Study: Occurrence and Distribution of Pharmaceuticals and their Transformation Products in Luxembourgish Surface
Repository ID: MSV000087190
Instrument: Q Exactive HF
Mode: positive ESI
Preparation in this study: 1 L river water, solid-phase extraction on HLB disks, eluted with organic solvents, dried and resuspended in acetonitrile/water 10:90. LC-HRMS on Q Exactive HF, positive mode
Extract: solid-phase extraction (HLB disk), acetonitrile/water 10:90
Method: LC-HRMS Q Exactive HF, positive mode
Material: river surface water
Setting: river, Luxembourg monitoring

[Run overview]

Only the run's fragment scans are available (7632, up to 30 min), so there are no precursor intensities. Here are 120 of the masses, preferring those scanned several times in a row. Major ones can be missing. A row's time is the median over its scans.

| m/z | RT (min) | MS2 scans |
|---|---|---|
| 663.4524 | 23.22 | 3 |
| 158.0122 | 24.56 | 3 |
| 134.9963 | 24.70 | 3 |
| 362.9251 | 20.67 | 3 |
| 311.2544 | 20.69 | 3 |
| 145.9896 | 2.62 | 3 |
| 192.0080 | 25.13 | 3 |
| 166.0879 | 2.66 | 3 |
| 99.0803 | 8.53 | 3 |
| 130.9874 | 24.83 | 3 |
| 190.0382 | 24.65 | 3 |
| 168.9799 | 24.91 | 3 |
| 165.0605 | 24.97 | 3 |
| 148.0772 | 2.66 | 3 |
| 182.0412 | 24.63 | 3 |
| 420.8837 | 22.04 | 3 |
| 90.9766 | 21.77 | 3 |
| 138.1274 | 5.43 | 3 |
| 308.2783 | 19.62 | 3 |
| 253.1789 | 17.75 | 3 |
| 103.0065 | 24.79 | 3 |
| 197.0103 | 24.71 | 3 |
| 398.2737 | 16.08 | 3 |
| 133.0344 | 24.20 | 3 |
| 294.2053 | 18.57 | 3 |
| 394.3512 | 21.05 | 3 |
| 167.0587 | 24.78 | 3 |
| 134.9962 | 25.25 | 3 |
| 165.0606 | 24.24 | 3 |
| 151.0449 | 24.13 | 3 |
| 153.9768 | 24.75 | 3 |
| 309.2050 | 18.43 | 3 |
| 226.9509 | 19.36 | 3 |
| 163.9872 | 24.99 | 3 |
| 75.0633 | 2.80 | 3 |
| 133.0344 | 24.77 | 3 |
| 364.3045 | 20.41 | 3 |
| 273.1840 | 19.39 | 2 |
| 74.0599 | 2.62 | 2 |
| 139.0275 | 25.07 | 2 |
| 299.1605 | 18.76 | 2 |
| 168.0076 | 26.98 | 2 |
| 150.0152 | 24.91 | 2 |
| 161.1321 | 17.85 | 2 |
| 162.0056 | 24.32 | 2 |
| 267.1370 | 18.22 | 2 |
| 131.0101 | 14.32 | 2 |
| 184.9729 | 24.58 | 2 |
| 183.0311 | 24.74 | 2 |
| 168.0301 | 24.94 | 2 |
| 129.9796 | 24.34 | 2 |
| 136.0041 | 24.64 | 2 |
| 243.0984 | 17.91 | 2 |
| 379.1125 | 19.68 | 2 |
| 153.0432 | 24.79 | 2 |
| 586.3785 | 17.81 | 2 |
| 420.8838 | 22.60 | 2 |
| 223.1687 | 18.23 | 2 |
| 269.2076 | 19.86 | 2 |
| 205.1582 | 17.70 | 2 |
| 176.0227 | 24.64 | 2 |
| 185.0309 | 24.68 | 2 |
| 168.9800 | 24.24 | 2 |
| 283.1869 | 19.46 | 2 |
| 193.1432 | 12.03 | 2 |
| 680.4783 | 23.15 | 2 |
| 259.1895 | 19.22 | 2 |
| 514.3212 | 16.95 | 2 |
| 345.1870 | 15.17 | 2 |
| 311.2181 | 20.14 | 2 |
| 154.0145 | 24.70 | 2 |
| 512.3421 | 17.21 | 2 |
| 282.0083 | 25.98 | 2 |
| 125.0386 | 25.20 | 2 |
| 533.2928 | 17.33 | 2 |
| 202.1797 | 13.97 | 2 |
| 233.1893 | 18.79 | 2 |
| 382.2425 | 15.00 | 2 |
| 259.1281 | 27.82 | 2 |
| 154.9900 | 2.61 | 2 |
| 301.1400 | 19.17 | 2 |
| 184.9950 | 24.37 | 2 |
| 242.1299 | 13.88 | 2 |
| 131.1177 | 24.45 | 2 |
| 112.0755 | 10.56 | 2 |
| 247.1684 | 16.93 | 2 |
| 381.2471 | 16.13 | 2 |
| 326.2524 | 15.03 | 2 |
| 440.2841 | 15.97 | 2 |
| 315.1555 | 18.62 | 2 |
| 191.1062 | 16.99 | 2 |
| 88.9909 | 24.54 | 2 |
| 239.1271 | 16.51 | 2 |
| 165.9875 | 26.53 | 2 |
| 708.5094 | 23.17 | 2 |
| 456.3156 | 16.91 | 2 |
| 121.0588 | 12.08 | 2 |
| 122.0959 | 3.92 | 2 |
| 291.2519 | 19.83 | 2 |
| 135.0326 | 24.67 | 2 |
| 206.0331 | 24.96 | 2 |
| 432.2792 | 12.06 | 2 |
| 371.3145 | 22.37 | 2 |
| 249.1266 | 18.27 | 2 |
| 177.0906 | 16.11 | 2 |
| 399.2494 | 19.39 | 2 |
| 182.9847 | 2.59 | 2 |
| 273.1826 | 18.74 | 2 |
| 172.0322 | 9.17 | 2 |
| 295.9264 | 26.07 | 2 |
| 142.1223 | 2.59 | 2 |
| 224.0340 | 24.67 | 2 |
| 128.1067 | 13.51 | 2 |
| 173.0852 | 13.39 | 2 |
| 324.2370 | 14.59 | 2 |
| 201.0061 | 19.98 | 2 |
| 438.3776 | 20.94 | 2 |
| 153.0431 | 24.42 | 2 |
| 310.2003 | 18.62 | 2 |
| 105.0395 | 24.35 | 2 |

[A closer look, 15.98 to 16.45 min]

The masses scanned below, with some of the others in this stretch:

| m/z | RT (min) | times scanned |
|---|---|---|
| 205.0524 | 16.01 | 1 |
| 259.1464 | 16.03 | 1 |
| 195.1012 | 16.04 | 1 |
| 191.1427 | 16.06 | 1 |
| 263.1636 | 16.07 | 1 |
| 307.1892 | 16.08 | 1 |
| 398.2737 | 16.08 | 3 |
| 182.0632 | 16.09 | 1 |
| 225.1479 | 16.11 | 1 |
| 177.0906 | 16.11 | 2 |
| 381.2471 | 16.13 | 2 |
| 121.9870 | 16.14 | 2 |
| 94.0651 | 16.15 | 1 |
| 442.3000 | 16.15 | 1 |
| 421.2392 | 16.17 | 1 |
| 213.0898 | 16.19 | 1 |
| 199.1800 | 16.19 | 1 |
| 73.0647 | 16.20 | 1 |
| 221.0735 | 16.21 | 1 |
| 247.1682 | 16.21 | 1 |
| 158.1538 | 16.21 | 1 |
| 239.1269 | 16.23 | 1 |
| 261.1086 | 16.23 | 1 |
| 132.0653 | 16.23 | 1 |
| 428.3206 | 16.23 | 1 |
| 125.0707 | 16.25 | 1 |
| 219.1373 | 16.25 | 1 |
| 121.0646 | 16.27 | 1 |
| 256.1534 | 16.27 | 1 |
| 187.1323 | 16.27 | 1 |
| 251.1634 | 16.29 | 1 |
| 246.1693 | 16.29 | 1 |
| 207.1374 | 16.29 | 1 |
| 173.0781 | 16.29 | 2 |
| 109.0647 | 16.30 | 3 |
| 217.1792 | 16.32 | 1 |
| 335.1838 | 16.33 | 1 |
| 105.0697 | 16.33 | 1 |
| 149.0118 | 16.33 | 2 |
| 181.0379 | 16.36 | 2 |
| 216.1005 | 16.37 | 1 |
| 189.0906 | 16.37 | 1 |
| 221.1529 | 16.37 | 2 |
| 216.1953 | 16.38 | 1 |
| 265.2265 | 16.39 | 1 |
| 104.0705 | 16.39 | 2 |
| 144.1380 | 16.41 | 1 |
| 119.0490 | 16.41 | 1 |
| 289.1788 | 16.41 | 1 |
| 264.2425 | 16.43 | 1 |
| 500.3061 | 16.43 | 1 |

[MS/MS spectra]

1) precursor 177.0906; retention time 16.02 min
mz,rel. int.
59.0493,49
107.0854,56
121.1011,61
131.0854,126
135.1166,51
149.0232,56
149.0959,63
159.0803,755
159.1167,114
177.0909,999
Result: Composition C11H13O2+; not identified further. Estimated probability 1.00.
Assigned peaks:
m/z 177.0909 precursor
m/z 159.0803 C11H11O+ (loss of H2O)
m/z 149.0959 C10H13O+ (loss of CO)
m/z 131.0854 C10H11+ (loss of CH2O2)
m/z 121.1011 C9H13+ (loss of C2O2)
m/z 107.0854 C8H11+ (loss of C3H2O2)
m/z 59.0493 C3H7O+ (loss of C8H6O)

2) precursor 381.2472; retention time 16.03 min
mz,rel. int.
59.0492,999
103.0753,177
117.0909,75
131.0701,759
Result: C18H37O8+; most likely C18H36O8 as [M+H]+. No structure assigned. Estimated probability 0.96.
Assigned peaks:
m/z 131.0701 C6H11O3+
m/z 117.0909 C6H13O2+
m/z 103.0753 C5H11O2+
m/z 59.0492 C3H7O+
Ranked candidates for C18H36O8 [M+H]+:
CC(O)COC(C)COC(C)COC(C)COC(C)COC(C)C(=O)O (in silico), p=18%
CC(O)COC(C)COC(C)COC(C)C(=O)OC(C)COC(C)CO, p=5%
CC(O)COC(C)COC(C)COC(C)COC(C)COCCC(=O)O, p=3%
something else, p=74%

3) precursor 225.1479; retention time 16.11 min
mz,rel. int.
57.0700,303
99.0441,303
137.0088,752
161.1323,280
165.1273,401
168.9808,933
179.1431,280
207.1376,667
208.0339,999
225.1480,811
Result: Ion formula probably C13H21O3+. Estimated probability 0.63.
Assigned peaks:
m/z 225.1480 precursor
m/z 207.1376 C13H19O2+ (loss of H2O)
m/z 179.1431 C12H19O+ (loss of CH2O2)
m/z 165.1273 C11H17O+ (loss of C2H4O2)
m/z 161.1323 C12H17+ (loss of CH2O2 + H2O)
m/z 99.0441 C5H7O2+ (loss of C8H14O)
m/z 57.0700 C4H9+ (loss of C9H12O3)

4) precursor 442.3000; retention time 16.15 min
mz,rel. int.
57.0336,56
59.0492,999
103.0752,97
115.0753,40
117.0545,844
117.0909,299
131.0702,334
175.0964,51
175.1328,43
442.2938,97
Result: C20H44NO9+; most likely C20H40O9 as [M+NH4]+. No structure assigned. Estimated probability 0.96.
Assigned peaks:
m/z 175.1328 C9H19O3+
m/z 175.0964 C8H15O4+
m/z 131.0702 C6H11O3+
m/z 117.0909 C6H13O2+
m/z 117.0545 C5H9O3+
m/z 115.0753 C6H11O2+
m/z 103.0752 C5H11O2+
m/z 59.0492 C3H7O+
m/z 57.0336 C3H5O+

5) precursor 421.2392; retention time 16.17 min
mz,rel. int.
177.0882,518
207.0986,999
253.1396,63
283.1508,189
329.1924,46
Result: [M+H]+ of C16H32N6O7, probably COCOCN(COC)c1nc(N(COC)COC)nc(N(COC)COC)n1. Estimated probability 0.74.
Assigned peaks:
m/z 329.1924 C13H25N6O4+ (loss of C3H8O3)
m/z 283.1508 C10H23N2O7+ (loss of C6H10N4)
m/z 253.1396 C9H21N2O6+ (loss of C7H12N4O)
m/z 177.0882 C7H9N6+
Ranked candidates for C16H32N6O7 [M+H]+:
COCOCN(COC)c1nc(N(COC)COC)nc(N(COC)COC)n1, p=74%
something else, p=26%

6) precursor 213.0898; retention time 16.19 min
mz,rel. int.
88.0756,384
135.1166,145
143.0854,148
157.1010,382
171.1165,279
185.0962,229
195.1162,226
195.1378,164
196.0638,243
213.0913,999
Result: Ion formula probably C14H13O2+. A better scan would help confirm this.

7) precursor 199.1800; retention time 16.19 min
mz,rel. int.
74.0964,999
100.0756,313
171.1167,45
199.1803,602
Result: [M+H]+ of C11H22N2O; a weak lead is 3-cyclohexyl-1,1-diethylurea, CCN(CC)C(=O)NC1CCCCC1 or something close to it. Estimated probability 0.50. Class: Organic carbonic acids and derivatives.
Assigned peaks:
m/z 199.1803 precursor
m/z 100.0756 C5H10NO+ (loss of C6H13N)
m/z 74.0964 C4H12N+ (loss of C7H11NO)
Ranked candidates for C11H22N2O [M+H]+:
3-cyclohexyl-1,1-diethylurea, CCN(CC)C(=O)NC1CCCCC1, p=28%
something else, p=72%

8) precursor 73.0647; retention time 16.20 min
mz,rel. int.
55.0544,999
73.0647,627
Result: C4H9O+; most likely C4H8O as [M+H]+. No structure assigned. Estimated probability 0.95.
Assigned peaks:
m/z 73.0647 precursor
m/z 55.0544 C4H7+ (loss of H2O)
Ranked candidates for C4H8O [M+H]+:
Butanone, CCC(C)=O, p=47%
2-methylpropanal, CC(C)C=O, p=11%
something else, p=42%

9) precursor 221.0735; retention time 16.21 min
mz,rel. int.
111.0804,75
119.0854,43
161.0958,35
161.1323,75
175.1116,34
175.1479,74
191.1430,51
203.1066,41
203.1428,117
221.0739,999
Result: Low-mass fragments fit 119.0854 C9H11+.

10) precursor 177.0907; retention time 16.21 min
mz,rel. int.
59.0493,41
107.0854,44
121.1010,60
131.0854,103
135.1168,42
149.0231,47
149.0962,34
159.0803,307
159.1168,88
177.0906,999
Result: Composition C11H13O2+; not identified further. Estimated probability 1.00.
Assigned peaks:
m/z 177.0906 precursor
m/z 159.0803 C11H11O+ (loss of H2O)
m/z 149.0962 C10H13O+ (loss of CO)
m/z 131.0854 C10H11+ (loss of CH2O2)
m/z 121.1010 C9H13+ (loss of C2O2)
m/z 107.0854 C8H11+ (loss of C3H2O2)
m/z 59.0493 C3H7O+ (loss of C8H6O)

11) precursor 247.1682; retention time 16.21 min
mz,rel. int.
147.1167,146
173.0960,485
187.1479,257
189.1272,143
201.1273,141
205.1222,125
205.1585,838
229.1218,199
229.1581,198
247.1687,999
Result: Composition C16H23O2+; not identified further. Estimated probability 0.99.
Assigned peaks:
m/z 247.1687 precursor
m/z 229.1581 C16H21O+ (loss of H2O)
m/z 205.1585 C14H21O+ (loss of C2H2O)
m/z 205.1222 C13H17O2+ (loss of C3H6)
m/z 201.1273 C14H17O+ (loss of C2H6O)
m/z 189.1272 C13H17O+ (loss of C3H6O)
m/z 187.1479 C14H19+ (loss of C2H4O2)
m/z 173.0960 C12H13O+ (loss of C4H10O)
m/z 147.1167 C11H15+ (loss of C5H8O2)

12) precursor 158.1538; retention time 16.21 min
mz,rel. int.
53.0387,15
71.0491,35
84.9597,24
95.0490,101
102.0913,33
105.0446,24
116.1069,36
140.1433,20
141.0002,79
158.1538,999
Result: Ion formula probably C9H20NO+.

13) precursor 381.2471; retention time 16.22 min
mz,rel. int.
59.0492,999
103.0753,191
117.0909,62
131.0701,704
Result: C18H37O8+; most likely C18H36O8 as [M+H]+. No structure assigned. Estimated probability 0.96. Class: Organooxygen compounds.
Assigned peaks:
m/z 131.0701 C6H11O3+
m/z 117.0909 C6H13O2+
m/z 103.0753 C5H11O2+
m/z 59.0492 C3H7O+
Ranked candidates for C18H36O8 [M+H]+:
CC(O)COC(C)COC(C)COC(C)COC(C)COC(C)C(=O)O (in silico), p=18%
CC(O)COC(C)COC(C)COC(C)C(=O)OC(C)COC(C)CO, p=5%
CC(O)COC(C)COC(C)COC(C)COC(C)COCCC(=O)O, p=3%
something else, p=74%

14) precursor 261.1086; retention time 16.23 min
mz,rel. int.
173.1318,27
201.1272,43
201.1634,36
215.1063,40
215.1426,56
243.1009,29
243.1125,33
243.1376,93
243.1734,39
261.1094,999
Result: Ion formula probably C13H18NaO4+. A better scan would help confirm this.

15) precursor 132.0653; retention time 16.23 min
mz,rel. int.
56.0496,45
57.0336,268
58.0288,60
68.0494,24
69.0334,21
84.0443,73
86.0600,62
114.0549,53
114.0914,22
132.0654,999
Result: C5H10NO3+; most likely C5H9NO3 as [M+H]+. No structure assigned. Estimated probability 0.71.
Assigned peaks:
m/z 132.0654 precursor
m/z 114.0549 C5H8NO2+ (loss of H2O)
m/z 86.0600 C4H8NO+ (loss of CH2O2)
m/z 84.0443 C4H6NO+ (loss of CH4O2)
m/z 69.0334 C4H5O+ (loss of CH5NO2)
m/z 68.0494 C4H6N+ (loss of CH2O2 + H2O)
m/z 58.0288 C2H4NO+ (loss of C3H6O2)
m/z 57.0336 C3H5O+ (loss of C2H5NO2)
m/z 56.0496 C3H6N+ (loss of C2H4O3)

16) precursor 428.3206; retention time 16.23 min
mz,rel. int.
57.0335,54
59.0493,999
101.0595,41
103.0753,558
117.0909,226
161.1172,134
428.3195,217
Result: C20H46NO8+; most likely C20H42O8 as [M+NH4]+. No structure assigned. Estimated probability 0.97.
Assigned peaks:
m/z 428.3195 precursor
m/z 161.1172 C8H17O3+
m/z 117.0909 C6H13O2+
m/z 103.0753 C5H11O2+
m/z 101.0595 C5H9O2+
m/z 59.0493 C3H7O+
m/z 57.0335 C3H5O+
Ranked candidates for C20H42O8 [M+NH4]+:
CC(O)COC(C)COC(C)COC(C)COC(C)COC(C)COCCO (in silico), p=13%
CC(CO)OCC(C)OCC(C)OCC(C)OCC(C)OCC(C)OCCO (in silico), p=4%
something else, p=83%

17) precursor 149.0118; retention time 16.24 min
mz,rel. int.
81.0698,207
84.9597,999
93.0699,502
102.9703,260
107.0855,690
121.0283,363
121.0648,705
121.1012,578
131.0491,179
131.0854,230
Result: Mass differences fit C2H6O to 102.9703.

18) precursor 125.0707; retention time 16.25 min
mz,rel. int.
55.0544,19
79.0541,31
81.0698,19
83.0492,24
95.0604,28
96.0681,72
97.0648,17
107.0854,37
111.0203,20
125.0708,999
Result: C6H9N2O+; most likely C6H8N2O as [M+H]+. No structure assigned.

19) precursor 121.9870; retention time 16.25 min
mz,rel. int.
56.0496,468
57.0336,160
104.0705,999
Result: Not annotated.

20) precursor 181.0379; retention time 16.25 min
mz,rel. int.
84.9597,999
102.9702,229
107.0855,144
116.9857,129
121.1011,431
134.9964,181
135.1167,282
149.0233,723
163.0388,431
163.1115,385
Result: Probably not a sample metabolite as such: calcium adduct ion, CaC4H13O5+. Estimated probability 0.87.

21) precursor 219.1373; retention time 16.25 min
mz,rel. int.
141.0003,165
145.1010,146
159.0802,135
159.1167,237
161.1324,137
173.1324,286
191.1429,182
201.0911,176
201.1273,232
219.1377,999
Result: Composition C14H19O2+; not identified further. Estimated probability 1.00.
Assigned peaks:
m/z 219.1377 precursor
m/z 201.1273 C14H17O+ (loss of H2O)
m/z 191.1429 C13H19O+ (loss of CO)
m/z 173.1324 C13H17+ (loss of CH2O2)
m/z 161.1324 C12H17+ (loss of C2H2O2)
m/z 159.1167 C12H15+ (loss of C2H4O2)
m/z 159.0802 C11H11O+ (loss of C3H8O)
m/z 145.1010 C11H13+ (loss of C3H6O2)

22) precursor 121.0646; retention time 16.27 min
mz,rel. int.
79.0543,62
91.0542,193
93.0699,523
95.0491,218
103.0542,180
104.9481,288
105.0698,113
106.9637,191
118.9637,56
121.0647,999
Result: Composition C8H9O+; not identified further. Estimated probability 1.00.
Assigned peaks:
m/z 121.0647 precursor
m/z 103.0542 C8H7+ (loss of H2O)
m/z 95.0491 C6H7O+ (loss of C2H2)
m/z 93.0699 C7H9+ (loss of CO)
m/z 91.0542 C7H7+ (loss of CH2O)
m/z 79.0543 C6H7+ (loss of C2H2O)

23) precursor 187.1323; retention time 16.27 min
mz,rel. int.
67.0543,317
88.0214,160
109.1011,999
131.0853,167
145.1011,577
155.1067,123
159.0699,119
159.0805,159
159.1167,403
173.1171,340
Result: C10H19O3+; most likely C10H18O3 as [M+H]+. No structure assigned. Estimated probability 0.89.
Assigned peaks:
m/z 173.1171 C9H17O3+ (loss of CH2)
m/z 155.1067 C9H15O2+ (loss of CH4O)
m/z 109.1011 C8H13+ (loss of C2H6O3)
m/z 67.0543 C5H7+ (loss of C5H12O3)

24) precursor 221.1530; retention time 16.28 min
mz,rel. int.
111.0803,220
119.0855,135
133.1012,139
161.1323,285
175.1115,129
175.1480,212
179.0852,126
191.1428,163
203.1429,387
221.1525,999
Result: Composition C14H21O2+; not identified further. Estimated probability 1.00.
Assigned peaks:
m/z 221.1525 precursor
m/z 203.1429 C14H19O+ (loss of H2O)
m/z 191.1428 C13H19O+ (loss of CH2O)
m/z 175.1480 C13H19+ (loss of CH2O2)
m/z 175.1115 C12H15O+ (loss of C2H6O)
m/z 161.1323 C12H17+ (loss of C2H4O2)
m/z 133.1012 C10H13+ (loss of C4H8O2)
m/z 119.0855 C9H11+ (loss of C5H10O2)
m/z 111.0803 C7H11O+ (loss of C7H10O)

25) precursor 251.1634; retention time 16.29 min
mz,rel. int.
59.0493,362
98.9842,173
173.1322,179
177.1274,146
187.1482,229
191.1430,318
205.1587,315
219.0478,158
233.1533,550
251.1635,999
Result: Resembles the [M+H]+ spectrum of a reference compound (CC(C(=O)O)=C1CCC2(C)CCC(=O)C(C)C2C1=O, m/z 265.1434); the precursor differs by +H2 -O. Formula C15H22O3, [M+H]+. Treat the relationship as a lead only.
Assigned peaks:
m/z 251.1635 precursor
m/z 233.1533 C15H21O2+ (loss of H2O)
m/z 205.1587 C14H21O+ (loss of CH2O2)
m/z 191.1430 C13H19O+ (loss of C2H4O2)
m/z 187.1482 C14H19+ (loss of CH2O2 + H2O)
m/z 177.1274 C12H17O+ (loss of C3H6O2)
m/z 173.1322 C13H17+ (loss of C2H6O3)

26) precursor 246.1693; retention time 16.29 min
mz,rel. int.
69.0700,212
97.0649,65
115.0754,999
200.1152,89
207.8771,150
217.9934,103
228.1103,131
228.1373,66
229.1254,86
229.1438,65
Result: Composition C12H24NO4+; not identified further. Estimated probability 0.98.
Assigned peaks:
m/z 229.1438 C12H21O4+ (loss of NH3)
m/z 115.0754 C6H11O2+ (loss of C6H13NO2)
m/z 97.0649 C6H9O+ (loss of C6H15NO3)
m/z 69.0700 C5H9+ (loss of C7H15NO4)

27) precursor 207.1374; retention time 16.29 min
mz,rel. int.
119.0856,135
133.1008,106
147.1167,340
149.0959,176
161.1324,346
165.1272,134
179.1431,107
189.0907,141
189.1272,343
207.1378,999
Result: Composition C13H19O2+; not identified further. Estimated probability 1.00.
Assigned peaks:
m/z 207.1378 precursor
m/z 189.1272 C13H17O+ (loss of H2O)
m/z 179.1431 C12H19O+ (loss of CO)
m/z 165.1272 C11H17O+ (loss of C2H2O)
m/z 161.1324 C12H17+ (loss of CH2O2)
m/z 149.0959 C10H13O+ (loss of C3H6O)
m/z 147.1167 C11H15+ (loss of C2H4O2)
m/z 133.1008 C10H13+ (loss of C3H6O2)
m/z 119.0856 C9H11+ (loss of C4H8O2)

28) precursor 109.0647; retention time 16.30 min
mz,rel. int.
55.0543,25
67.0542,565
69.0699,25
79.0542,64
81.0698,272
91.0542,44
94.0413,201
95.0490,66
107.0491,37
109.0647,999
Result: Composition C7H9O+; not identified further. Estimated probability 1.00.
Assigned peaks:
m/z 109.0647 precursor
m/z 95.0490 C6H7O+ (loss of CH2)
m/z 94.0413 C6H6O+•
m/z 91.0542 C7H7+ (loss of H2O)
m/z 81.0698 C6H9+ (loss of CO)
m/z 79.0542 C6H7+ (loss of CH2O)
m/z 67.0542 C5H7+ (loss of C2H2O)
m/z 55.0543 C4H7+ (loss of C3H2O)

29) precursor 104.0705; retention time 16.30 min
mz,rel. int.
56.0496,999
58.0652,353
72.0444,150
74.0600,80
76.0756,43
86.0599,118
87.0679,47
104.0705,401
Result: Composition C4H10NO2+; not identified further. Estimated probability 1.00.
Assigned peaks:
m/z 104.0705 precursor
m/z 86.0599 C4H8NO+ (loss of H2O)
m/z 76.0756 C3H10NO+ (loss of CO)
m/z 74.0600 C3H8NO+ (loss of CH2O)
m/z 72.0444 C3H6NO+ (loss of CH4O)
m/z 58.0652 C3H8N+ (loss of CH2O2)
m/z 56.0496 C3H6N+ (loss of CH4O2)

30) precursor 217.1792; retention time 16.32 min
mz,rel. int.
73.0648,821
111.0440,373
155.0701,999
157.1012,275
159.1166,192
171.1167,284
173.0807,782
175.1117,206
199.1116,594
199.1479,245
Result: Ion formula probably C12H25O3+. The call may need more than this one scan.

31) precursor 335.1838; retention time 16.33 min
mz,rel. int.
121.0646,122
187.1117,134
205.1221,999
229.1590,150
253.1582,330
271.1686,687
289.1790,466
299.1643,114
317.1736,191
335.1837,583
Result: Composition C19H27O5+; not identified further. Estimated probability 0.98.
Assigned peaks:
m/z 335.1837 precursor
m/z 317.1736 C19H25O4+ (loss of H2O)
m/z 299.1643 C19H23O3+ (loss of 2 H2O)
m/z 289.1790 C18H25O3+ (loss of CH2O2)
m/z 271.1686 C18H23O2+ (loss of CH2O2 + H2O)
m/z 253.1582 C18H21O+
m/z 229.1590 C16H21O+ (loss of C3H6O4)
m/z 205.1221 C13H17O2+ (loss of C6H10O3)
m/z 187.1117 C13H15O+ (loss of C6H12O4)
m/z 121.0646 C8H9O+

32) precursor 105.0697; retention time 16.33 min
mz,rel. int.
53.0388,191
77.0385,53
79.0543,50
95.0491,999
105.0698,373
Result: Composition C8H9+; not identified further.

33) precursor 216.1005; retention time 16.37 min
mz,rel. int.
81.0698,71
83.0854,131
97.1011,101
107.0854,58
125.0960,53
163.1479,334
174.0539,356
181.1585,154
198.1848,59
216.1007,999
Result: [M+H]+ of C8H14ClN5; probably Atrazine, CCN=c1nc(Cl)[nH]c(=NC(C)C)[nH]1 or a near isomer. Estimated probability 0.80.
Assigned peaks:
m/z 216.1007 precursor
m/z 174.0539 C5H9ClN5+ (loss of C3H6)
Ranked candidates for C8H14ClN5 [M+H]+:
Atrazine, CCN=c1nc(Cl)[nH]c(=NC(C)C)[nH]1, p=33%
something else, p=67%

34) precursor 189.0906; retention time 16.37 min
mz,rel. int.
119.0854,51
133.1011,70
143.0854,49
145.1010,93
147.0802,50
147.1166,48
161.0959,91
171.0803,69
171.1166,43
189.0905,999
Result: Composition C12H13O2+; not identified further. Estimated probability 0.99.
Assigned peaks:
m/z 189.0905 precursor
m/z 171.0803 C12H11O+ (loss of H2O)
m/z 161.0959 C11H13O+ (loss of CO)
m/z 147.0802 C10H11O+ (loss of C2H2O)
m/z 145.1010 C11H13+ (loss of CO2)
m/z 143.0854 C11H11+ (loss of CH2O2)
m/z 133.1011 C10H13+ (loss of C2O2)
m/z 119.0854 C9H11+ (loss of C3H2O2)

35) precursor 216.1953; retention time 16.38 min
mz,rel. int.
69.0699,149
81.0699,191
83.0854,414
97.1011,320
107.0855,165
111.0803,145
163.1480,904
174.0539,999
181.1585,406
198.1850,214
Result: Composition C12H26NO2+; not identified further. Estimated probability 1.00.
Assigned peaks:
m/z 198.1850 C12H24NO+ (loss of H2O)
m/z 181.1585 C12H21O+ (loss of H2O + NH3)
m/z 163.1480 C12H19+ (loss of 2 H2O + NH3)
m/z 111.0803 C7H11O+
m/z 107.0855 C8H11+
m/z 97.1011 C7H13+ (loss of C5H13NO2)
m/z 83.0854 C6H11+ (loss of C6H15NO2)
m/z 81.0699 C6H9+
m/z 69.0699 C5H9+ (loss of C7H17NO2)
Ranked candidates for C12H25NO2 [M+H]+:
12-hydroxydodecanamide, NC(=O)CCCCCCCCCCCO, p=15%
3-hydroxydodecanamide, CCCCCCCCCC(O)CC(N)=O, p=7%
something else, p=78%

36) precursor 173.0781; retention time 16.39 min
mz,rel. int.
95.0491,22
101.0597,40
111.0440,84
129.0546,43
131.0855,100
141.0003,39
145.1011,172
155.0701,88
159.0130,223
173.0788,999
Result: Not annotated.

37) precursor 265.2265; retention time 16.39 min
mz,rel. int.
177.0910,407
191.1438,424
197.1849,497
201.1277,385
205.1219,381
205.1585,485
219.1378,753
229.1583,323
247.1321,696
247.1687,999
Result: No confident match or formula.

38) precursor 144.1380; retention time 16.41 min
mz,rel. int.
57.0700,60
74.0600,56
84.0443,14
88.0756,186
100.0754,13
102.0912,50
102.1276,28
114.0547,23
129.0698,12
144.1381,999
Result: C8H18NO+; most likely C8H17NO as [M+H]+. No structure assigned. Estimated probability 0.97.
Assigned peaks:
m/z 144.1381 precursor
m/z 102.1276 C6H16N+ (loss of C2H2O)
m/z 102.0912 C5H12NO+ (loss of C3H6)
m/z 100.0754 C5H10NO+ (loss of C3H8)
m/z 88.0756 C4H10NO+ (loss of C4H8)
m/z 74.0600 C3H8NO+ (loss of C5H10)
m/z 57.0700 C4H9+ (loss of C4H9NO)
Ranked candidates for C8H17NO [M+H]+:
Octanamide, CCCCCCCC(N)=O, p=49%
something else, p=51%

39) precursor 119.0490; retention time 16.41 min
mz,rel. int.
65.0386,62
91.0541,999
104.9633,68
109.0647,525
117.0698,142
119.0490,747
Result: Composition C8H7O+; not identified further. Estimated probability 1.00.
Assigned peaks:
m/z 119.0490 precursor
m/z 91.0541 C7H7+ (loss of CO)
m/z 65.0386 C5H5+ (loss of C3H2O)

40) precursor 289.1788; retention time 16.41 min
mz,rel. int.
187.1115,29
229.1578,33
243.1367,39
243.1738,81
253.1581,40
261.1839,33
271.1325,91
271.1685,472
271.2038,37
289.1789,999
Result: Composition C18H25O3+; not identified further. Estimated probability 0.98.
Assigned peaks:
m/z 289.1789 precursor
m/z 271.1685 C18H23O2+ (loss of H2O)
m/z 261.1839 C17H25O2+ (loss of CO)
m/z 253.1581 C18H21O+ (loss of 2 H2O)
m/z 243.1738 C17H23O+ (loss of CH2O2)
m/z 243.1367 C16H19O2+ (loss of C2H6O)
m/z 229.1578 C16H21O+ (loss of C2H4O2)
m/z 187.1115 C13H15O+ (loss of C5H10O2)

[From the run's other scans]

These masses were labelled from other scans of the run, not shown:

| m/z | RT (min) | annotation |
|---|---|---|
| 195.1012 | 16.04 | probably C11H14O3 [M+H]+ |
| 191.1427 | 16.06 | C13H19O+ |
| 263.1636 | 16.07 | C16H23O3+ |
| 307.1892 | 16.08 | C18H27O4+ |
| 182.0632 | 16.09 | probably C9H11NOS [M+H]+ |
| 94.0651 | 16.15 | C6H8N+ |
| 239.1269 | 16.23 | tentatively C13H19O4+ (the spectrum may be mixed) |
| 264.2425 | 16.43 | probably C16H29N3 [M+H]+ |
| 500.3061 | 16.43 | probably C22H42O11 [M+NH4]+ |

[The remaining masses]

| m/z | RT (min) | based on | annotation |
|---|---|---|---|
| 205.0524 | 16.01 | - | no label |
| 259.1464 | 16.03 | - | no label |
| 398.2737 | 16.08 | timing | probably [M+NH4]+ of the molecule that gives 381.2471 (C18H36O8) |
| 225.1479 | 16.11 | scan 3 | tentatively C13H21O3+ |
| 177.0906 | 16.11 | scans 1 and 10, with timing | probably [M+H-H2O]+ of the molecule that gives 195.1012 (C11H14O3) |
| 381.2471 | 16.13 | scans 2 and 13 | probably C18H36O8 [M+H]+ |
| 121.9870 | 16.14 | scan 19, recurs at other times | no label (perhaps background, or a peak's tail) |
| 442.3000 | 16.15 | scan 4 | probably C20H40O9 [M+NH4]+ |
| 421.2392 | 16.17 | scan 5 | likely COCOCN(COC)c1nc(N(COC)COC)nc(N(COC)COC)n1, C16H32N6O7 [M+H]+, usually a lab contaminant |
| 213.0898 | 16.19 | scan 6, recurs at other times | tentatively C14H13O2+ (perhaps background, or a peak's tail) |
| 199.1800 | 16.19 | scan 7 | tentatively 3-cyclohexyl-1,1-diethylurea or an isomer, C11H22N2O [M+H]+ |
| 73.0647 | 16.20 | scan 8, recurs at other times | probably C4H8O [M+H]+ (perhaps background, or a peak's tail) |
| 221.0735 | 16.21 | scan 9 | no label |
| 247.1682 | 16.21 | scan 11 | C16H23O2+ |
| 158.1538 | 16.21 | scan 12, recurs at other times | tentatively C9H20NO+ (perhaps background, or a peak's tail) |
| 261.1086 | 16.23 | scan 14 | tentatively C13H18NaO4+ |
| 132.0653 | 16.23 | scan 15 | probably C5H9NO3 [M+H]+ |
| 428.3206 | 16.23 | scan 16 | probably C20H42O8 [M+NH4]+ |
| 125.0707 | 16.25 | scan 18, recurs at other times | probably C6H8N2O [M+H]+ (perhaps background, or a peak's tail) |
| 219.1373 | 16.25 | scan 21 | C14H19O2+ |
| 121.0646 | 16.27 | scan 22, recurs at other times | C8H9O+ (perhaps background, or a peak's tail) |
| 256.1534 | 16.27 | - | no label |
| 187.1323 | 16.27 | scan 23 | probably C10H18O3 [M+H]+ |
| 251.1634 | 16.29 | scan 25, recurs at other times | probably C15H22O3 [M+H]+ (perhaps background, or a peak's tail) |
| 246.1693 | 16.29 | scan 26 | C12H24NO4+ |
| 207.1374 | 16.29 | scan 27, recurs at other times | C13H19O2+ (perhaps background, or a peak's tail) |
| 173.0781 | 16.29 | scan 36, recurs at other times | no label (perhaps background, or a peak's tail) |
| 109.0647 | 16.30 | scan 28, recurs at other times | C7H9O+ (perhaps background, or a peak's tail) |
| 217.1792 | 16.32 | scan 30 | tentatively C12H25O3+ |
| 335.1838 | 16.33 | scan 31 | C19H27O5+ |
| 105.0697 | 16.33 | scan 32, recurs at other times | probably C8H9+ (perhaps background, or a peak's tail) |
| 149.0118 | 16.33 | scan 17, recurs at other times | no label (perhaps background, or a peak's tail) |
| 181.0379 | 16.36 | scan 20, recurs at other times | probably a calcium adduct ion (perhaps background, or a peak's tail) |
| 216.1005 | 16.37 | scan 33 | likely Atrazine or an isomer, C8H14ClN5 [M+H]+ |
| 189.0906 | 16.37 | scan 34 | C12H13O2+ |
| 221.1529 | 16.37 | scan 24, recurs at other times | C14H21O2+ (perhaps background, or a peak's tail) |
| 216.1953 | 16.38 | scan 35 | C12H26NO2+ |
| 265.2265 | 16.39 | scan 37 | no label |
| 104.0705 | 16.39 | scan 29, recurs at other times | C4H10NO2+ (perhaps background, or a peak's tail) |
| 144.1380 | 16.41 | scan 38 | probably C8H17NO [M+H]+ |
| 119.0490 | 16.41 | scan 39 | C8H7O+ |
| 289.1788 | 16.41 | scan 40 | C18H25O3+ |

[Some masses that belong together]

- At 16.04 min, 2 masses probably come from one molecule, C11H14O3: 195.1012 [M+H]+ and 177.0906 [M+H-H2O]+.
- At 16.13 min, 2 masses probably come from one molecule, C18H36O8: 381.2471 [M+H]+ and 398.2737 [M+NH4]+.